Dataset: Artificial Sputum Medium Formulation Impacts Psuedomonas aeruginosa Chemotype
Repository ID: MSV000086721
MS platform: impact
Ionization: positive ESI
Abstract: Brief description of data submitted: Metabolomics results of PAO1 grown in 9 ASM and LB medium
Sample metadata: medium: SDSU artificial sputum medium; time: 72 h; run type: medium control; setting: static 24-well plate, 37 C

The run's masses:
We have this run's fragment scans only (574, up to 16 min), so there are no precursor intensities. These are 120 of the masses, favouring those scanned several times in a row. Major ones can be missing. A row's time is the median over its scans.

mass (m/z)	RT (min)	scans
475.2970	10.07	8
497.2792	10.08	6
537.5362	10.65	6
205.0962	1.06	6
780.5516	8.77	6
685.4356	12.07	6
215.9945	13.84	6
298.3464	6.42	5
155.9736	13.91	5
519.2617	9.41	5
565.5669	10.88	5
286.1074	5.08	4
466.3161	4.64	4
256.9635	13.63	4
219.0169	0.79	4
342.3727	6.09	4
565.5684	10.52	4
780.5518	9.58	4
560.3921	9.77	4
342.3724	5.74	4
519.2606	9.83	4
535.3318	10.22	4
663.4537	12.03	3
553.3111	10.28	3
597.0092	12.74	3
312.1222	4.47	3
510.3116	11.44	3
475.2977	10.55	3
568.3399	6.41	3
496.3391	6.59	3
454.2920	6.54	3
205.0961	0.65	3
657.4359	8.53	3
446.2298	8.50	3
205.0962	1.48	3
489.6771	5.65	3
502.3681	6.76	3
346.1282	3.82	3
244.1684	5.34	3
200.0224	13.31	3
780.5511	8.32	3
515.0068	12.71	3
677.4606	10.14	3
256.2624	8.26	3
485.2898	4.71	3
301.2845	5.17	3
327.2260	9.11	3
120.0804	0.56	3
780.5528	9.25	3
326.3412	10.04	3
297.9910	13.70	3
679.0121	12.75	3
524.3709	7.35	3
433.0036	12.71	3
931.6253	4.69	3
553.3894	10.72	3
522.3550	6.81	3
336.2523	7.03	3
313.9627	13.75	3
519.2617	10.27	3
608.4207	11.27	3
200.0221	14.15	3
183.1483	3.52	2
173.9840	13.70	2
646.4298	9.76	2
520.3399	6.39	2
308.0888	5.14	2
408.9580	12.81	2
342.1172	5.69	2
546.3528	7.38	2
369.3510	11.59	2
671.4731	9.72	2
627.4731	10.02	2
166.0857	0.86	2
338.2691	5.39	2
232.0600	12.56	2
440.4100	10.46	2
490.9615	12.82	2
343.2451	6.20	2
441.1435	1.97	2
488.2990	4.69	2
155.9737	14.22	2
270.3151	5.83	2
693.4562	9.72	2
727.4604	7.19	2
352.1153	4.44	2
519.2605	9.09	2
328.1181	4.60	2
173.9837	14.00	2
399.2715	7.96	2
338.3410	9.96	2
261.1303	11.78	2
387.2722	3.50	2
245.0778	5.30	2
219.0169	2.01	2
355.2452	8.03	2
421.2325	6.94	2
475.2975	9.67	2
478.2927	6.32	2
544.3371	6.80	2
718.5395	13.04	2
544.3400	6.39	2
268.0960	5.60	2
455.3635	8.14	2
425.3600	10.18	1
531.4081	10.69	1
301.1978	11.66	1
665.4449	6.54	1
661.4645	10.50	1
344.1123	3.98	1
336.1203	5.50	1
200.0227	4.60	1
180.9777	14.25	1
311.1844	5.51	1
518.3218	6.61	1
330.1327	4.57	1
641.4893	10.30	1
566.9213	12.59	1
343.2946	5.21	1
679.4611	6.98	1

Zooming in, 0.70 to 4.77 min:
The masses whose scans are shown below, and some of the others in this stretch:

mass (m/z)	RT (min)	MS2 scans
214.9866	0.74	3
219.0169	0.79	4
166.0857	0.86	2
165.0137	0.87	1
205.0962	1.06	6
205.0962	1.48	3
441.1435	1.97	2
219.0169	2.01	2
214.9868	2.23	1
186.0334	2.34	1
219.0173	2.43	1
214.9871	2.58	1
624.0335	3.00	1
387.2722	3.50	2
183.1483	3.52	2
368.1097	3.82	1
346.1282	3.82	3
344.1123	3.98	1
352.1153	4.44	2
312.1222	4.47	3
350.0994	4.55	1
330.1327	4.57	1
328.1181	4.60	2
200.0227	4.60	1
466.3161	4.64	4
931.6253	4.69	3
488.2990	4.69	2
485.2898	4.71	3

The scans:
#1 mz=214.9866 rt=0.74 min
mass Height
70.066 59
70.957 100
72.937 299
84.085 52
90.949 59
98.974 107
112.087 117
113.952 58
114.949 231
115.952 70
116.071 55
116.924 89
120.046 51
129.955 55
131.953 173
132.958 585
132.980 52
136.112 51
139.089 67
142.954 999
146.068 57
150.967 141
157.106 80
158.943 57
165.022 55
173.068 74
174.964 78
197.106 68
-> Likely inorganic or metal-containing ion. Confidence 0.80.

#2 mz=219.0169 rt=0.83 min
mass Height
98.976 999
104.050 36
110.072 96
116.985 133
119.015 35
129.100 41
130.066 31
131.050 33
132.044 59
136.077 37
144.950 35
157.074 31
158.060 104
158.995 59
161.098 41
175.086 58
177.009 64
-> Likely inorganic or metal-containing ion. This scan alone may not settle the call. Confidence 0.71.

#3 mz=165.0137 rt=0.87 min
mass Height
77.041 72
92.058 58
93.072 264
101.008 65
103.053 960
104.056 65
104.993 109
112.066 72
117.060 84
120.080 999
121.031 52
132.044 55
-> Precursor loses C2H4O2 to 104.993. No confident formula. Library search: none.

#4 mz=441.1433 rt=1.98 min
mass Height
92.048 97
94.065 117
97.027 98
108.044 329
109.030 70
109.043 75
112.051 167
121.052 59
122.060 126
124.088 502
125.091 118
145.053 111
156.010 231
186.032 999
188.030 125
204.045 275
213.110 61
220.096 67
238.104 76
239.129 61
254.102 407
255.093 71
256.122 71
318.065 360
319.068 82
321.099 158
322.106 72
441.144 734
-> Likely Cc1cc(C)nc(NS(=O)(=O)c2ccc(NC3OC(CO)C(O)C(O)C3O)cc2)n1 (C18H24N4O7S, [M+H]+). Confidence 0.75. Likely class: Benzene and substituted derivatives.
Annotated peaks: 441.144 precursor; 322.106 C11H20N3O6S+; 318.065 C12H16NO7S+ (*S(=O)(=O)c1ccc(NC2OC(CO)C(O)C(O)C2O)cc1); 254.102 C12H16NO5+ (*c1ccc(NC2OC(CO)C(O)C(O)C2O)cc1); 238.104 C7H16N3O6+; 220.096 C12H14NO3+; 188.030 C5H6N3O5+; 145.053 C4H9N4S+; 124.088 C6H10N3+ (*Nc1nc(C)cc(C)n1); 122.060 C7H8NO+; 112.051 C4H6N3O+; 109.043 C2H9N2OS+; 108.044 C6H6NO+; 97.027 C5H5O2+; 94.065 C6H8N+; 92.048 C6H6N+
Ranked candidates for C18H24N4O7S [M+H]+: Cc1cc(C)nc(NS(=O)(=O)c2ccc(NC3OC(CO)C(O)C(O)C3O)cc2)n1, p=75%; not listed, p=25%

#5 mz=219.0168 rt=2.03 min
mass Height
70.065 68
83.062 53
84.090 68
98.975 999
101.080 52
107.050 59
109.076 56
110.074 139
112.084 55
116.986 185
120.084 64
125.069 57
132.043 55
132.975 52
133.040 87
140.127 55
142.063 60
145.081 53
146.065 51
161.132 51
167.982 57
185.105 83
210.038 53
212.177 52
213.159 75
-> Likely inorganic or metal-containing ion. This scan alone may not settle the call. Confidence 0.70.

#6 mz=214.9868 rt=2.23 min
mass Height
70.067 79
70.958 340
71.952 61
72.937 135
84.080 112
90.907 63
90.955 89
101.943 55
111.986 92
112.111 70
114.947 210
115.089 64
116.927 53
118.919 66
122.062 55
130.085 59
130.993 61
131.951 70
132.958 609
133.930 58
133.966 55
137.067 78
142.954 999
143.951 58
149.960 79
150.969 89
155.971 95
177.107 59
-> Likely inorganic or metal-containing ion. Confidence 0.80.

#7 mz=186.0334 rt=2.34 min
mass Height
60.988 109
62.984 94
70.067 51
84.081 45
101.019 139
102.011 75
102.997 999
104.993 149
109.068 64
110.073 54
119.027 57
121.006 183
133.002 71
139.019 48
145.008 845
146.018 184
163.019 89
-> Tentative formulas, best first: C6H8N3O2S+, score 0.13. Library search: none.

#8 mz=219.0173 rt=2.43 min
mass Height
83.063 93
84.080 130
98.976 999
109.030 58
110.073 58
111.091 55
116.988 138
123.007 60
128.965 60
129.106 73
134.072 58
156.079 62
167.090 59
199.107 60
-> Likely inorganic or metal-containing ion. This scan alone may not settle the call. Confidence 0.76.

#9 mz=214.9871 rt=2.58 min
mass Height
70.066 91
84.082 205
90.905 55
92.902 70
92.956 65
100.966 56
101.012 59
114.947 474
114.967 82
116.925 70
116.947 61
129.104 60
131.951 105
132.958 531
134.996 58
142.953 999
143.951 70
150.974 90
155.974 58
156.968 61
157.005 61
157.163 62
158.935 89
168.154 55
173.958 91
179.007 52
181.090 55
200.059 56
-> Likely inorganic or metal-containing ion. Confidence 0.80.

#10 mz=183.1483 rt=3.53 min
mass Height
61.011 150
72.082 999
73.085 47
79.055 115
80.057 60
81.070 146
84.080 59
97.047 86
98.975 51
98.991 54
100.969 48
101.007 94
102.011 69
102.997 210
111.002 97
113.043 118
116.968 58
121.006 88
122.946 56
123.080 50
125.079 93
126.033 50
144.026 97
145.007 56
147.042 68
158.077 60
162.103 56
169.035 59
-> The ion is C10H19N2O+. This scan alone may not settle the call. Confidence 0.94.
Annotated peaks: 123.080 C8H11O+ loss of C2H8N2; 84.080 C5H10N+ loss of C5H9NO; 81.070 C6H9+; 79.055 C6H7+; 72.082 C4H10N+
Ranked candidates for C10H20N2O2 [M+H-H2O]+: Valrocemide, CCCC(CCC)C(=O)NCC(N)=O, p=27%; not listed, p=73%

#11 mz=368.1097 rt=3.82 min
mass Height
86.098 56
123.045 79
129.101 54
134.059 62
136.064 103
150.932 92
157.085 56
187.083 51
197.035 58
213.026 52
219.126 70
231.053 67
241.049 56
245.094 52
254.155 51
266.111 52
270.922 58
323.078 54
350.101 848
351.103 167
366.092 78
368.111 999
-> Ion formula probably C18H19NNaO6+. This scan alone may not settle the call. Confidence 0.76.
Annotated peaks: 368.111 precursor; 350.101 C18H17NNaO5+ loss of H2O; 245.094 C16H14NaO+; 241.049 C14H9O4+; 157.085 C8H13O3+; 134.059 C8H8NO+

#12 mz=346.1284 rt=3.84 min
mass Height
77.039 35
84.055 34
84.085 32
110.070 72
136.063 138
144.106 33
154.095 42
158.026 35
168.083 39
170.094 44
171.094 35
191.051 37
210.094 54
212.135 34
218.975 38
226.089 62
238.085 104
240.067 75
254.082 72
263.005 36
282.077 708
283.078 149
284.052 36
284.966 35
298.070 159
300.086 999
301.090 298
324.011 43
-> Ion C18H20NO6+, likely [M+H]+ of C18H19NO6; structure open. Confidence 0.82.
Annotated peaks: 300.086 C16H14NO5+ loss of C2H6O; 298.070 C16H12NO5+; 282.077 C16H12NO4+; 254.082 C15H12NO3+ loss of C3H8O3; 240.067 C14H10NO3+; 238.085 C15H12NO2+

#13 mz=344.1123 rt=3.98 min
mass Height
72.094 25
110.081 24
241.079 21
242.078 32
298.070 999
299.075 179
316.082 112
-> Likely metal adduct ion. Confidence 0.62.

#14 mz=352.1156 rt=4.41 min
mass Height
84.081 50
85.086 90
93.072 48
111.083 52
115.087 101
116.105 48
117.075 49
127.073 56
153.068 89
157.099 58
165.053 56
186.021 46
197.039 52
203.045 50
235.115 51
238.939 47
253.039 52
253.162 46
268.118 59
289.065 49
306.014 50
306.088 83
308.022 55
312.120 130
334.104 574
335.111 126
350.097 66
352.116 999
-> Ion formula probably C20H18NO5+. This scan alone may not settle the call. Confidence 0.76.
Annotated peaks: 352.116 precursor; 334.104 C20H16NO4+ loss of H2O; 84.081 C5H10N+

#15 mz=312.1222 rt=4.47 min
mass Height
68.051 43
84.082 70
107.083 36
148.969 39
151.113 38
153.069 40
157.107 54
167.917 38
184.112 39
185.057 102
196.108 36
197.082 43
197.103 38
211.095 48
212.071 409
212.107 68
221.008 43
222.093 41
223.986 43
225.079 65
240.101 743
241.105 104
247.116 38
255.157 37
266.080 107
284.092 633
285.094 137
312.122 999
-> Ion C18H18NO4+, likely [M+H]+ of C18H17NO4; structure open. Confidence 0.80.
Annotated peaks: 312.122 precursor; 284.092 C16H14NO4+ loss of C2H4; 266.080 C16H12NO3+ loss of C2H6O; 240.101 C15H14NO2+ loss of C3H4O2; 212.107 C14H14NO+; 212.071 C13H10NO2+; 197.082 C10H13O4+; 184.112 C13H14N+; 153.069 C12H9+; 84.082 C5H10N+
Ranked candidates for C18H17NO4 [M+H]+: CCOC(=O)c1oc2c(c1C)c(=O)n1c3c(cccc23)CCC1 (in silico), p=10%; not listed, p=90%

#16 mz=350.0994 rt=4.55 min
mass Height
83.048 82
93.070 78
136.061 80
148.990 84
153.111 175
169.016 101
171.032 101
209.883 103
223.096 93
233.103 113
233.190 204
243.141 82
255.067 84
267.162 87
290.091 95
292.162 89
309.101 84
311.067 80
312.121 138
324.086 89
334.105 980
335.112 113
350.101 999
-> Ion formula probably C18H17NNaO5+. This scan alone may not settle the call.

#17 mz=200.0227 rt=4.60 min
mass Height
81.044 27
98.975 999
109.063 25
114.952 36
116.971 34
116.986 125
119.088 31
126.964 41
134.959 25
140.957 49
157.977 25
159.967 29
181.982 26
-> Likely inorganic or metal-containing ion. Confidence 0.80.

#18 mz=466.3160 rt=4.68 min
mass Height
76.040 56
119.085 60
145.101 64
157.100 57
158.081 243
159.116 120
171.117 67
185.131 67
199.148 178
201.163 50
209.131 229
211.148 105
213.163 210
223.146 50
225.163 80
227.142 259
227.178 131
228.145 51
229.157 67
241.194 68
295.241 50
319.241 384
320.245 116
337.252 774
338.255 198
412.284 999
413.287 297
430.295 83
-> glycocholic acid, C26H43NO6, [M+H]+, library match (level 2). SMILES CC(CCC(=O)NCC(=O)O)C1CCC2C3C(O)CC4CC(O)CCC4(C)C3CC(O)C12C Stereochemistry is not determined. Belongs to Lipids and lipid-like molecules > Steroids and steroid derivatives.
Annotated peaks: 430.295 C26H40NO4+ loss of 2 H2O; 412.284 C26H38NO3+ loss of 3 H2O; 337.252 C24H33O+; 319.241 C24H31+; 241.194 C18H25+; 227.178 C17H23+; 227.142 C16H19O+; 225.163 C17H21+; 223.146 C17H19+; 213.163 C16H21+; 211.148 C16H19+; 209.131 C16H17+; 201.163 C15H21+; 199.148 C15H19+; 185.131 C14H17+; 171.117 C13H15+; 159.116 C12H15+; 158.081 C7H12NO3+ (*C(C)CCC(=O)NCC(=O)O); 157.100 C12H13+; 145.101 C11H13+; 119.085 C9H11+; 76.040 C2H6NO2+

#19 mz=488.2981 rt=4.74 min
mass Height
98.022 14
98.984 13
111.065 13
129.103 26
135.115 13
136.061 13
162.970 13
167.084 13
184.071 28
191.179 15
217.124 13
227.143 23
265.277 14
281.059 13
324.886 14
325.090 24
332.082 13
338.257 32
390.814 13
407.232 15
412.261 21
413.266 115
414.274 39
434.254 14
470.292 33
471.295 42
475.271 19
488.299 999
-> Appears at about the same time as scan 18, and together they fit one molecule, C26H43NO6, as [M+H]+ there and [M+Na]+ here. The ion is then C26H43NNaO6+.
Annotated peaks: 488.299 precursor; 413.266 C24H38NaO4+ loss of C2H5NO2; 227.143 C16H19O+; 191.179 C14H23+; 136.061 C4H10NO4+; 98.022 C2H5NNaO2+

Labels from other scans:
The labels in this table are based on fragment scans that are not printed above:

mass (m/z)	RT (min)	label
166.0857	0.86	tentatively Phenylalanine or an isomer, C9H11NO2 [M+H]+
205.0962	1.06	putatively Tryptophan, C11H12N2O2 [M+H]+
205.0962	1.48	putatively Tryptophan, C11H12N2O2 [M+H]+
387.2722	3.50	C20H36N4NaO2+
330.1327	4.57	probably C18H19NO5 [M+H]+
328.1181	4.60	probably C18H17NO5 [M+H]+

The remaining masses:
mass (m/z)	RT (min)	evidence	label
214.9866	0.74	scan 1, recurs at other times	probably an inorganic or metal-containing ion (perhaps background, or a peak's tail)
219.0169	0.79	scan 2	probably an inorganic or metal-containing ion
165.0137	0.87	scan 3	unknown
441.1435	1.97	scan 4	likely Cc1cc(C)nc(NS(=O)(=O)c2ccc(NC3OC(CO)C(O)C(O)C3O)cc2)n1, C18H24N4O7S [M+H]+
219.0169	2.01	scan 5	probably an inorganic or metal-containing ion
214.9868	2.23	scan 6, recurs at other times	probably an inorganic or metal-containing ion (perhaps background, or a peak's tail)
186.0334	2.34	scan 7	unknown
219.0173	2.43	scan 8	probably an inorganic or metal-containing ion
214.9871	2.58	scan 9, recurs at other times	probably an inorganic or metal-containing ion (perhaps background, or a peak's tail)
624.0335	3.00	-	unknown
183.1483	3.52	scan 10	probably C10H19N2O+
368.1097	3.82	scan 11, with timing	probably [M+Na]+ of the molecule that gives 346.1282 (C18H19NO6)
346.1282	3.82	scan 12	probably C18H19NO6 [M+H]+
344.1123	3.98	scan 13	probably a metal adduct ion
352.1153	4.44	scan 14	tentatively C20H18NO5+
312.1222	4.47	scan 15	probably C18H17NO4 [M+H]+
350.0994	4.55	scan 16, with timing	probably [M+Na]+ of the molecule that gives 328.1181 (C18H17NO5)
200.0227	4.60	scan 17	probably an inorganic or metal-containing ion
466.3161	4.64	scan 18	putatively glycocholic acid, C26H43NO6 [M+H]+
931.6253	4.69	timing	probably [2M+H]+ of the molecule that gives 466.3161 (putatively glycocholic acid)
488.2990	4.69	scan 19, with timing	probably [M+Na]+ of the molecule that gives 466.3161 (putatively glycocholic acid)
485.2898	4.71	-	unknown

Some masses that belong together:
- At 3.82 min, 2 masses probably come from one molecule, C18H19NO6: 346.1282 [M+H]+ and 368.1097 [M+Na]+.
- At 4.60 min, 2 masses probably come from one molecule, C18H17NO5: 328.1181 [M+H]+ and 350.0994 [M+Na]+.
- At 4.64 min, 3 masses probably come from one molecule, putatively glycocholic acid (C26H43NO6): 466.3161 [M+H]+, 488.2990 [M+Na]+ and 931.6253 [2M+H]+.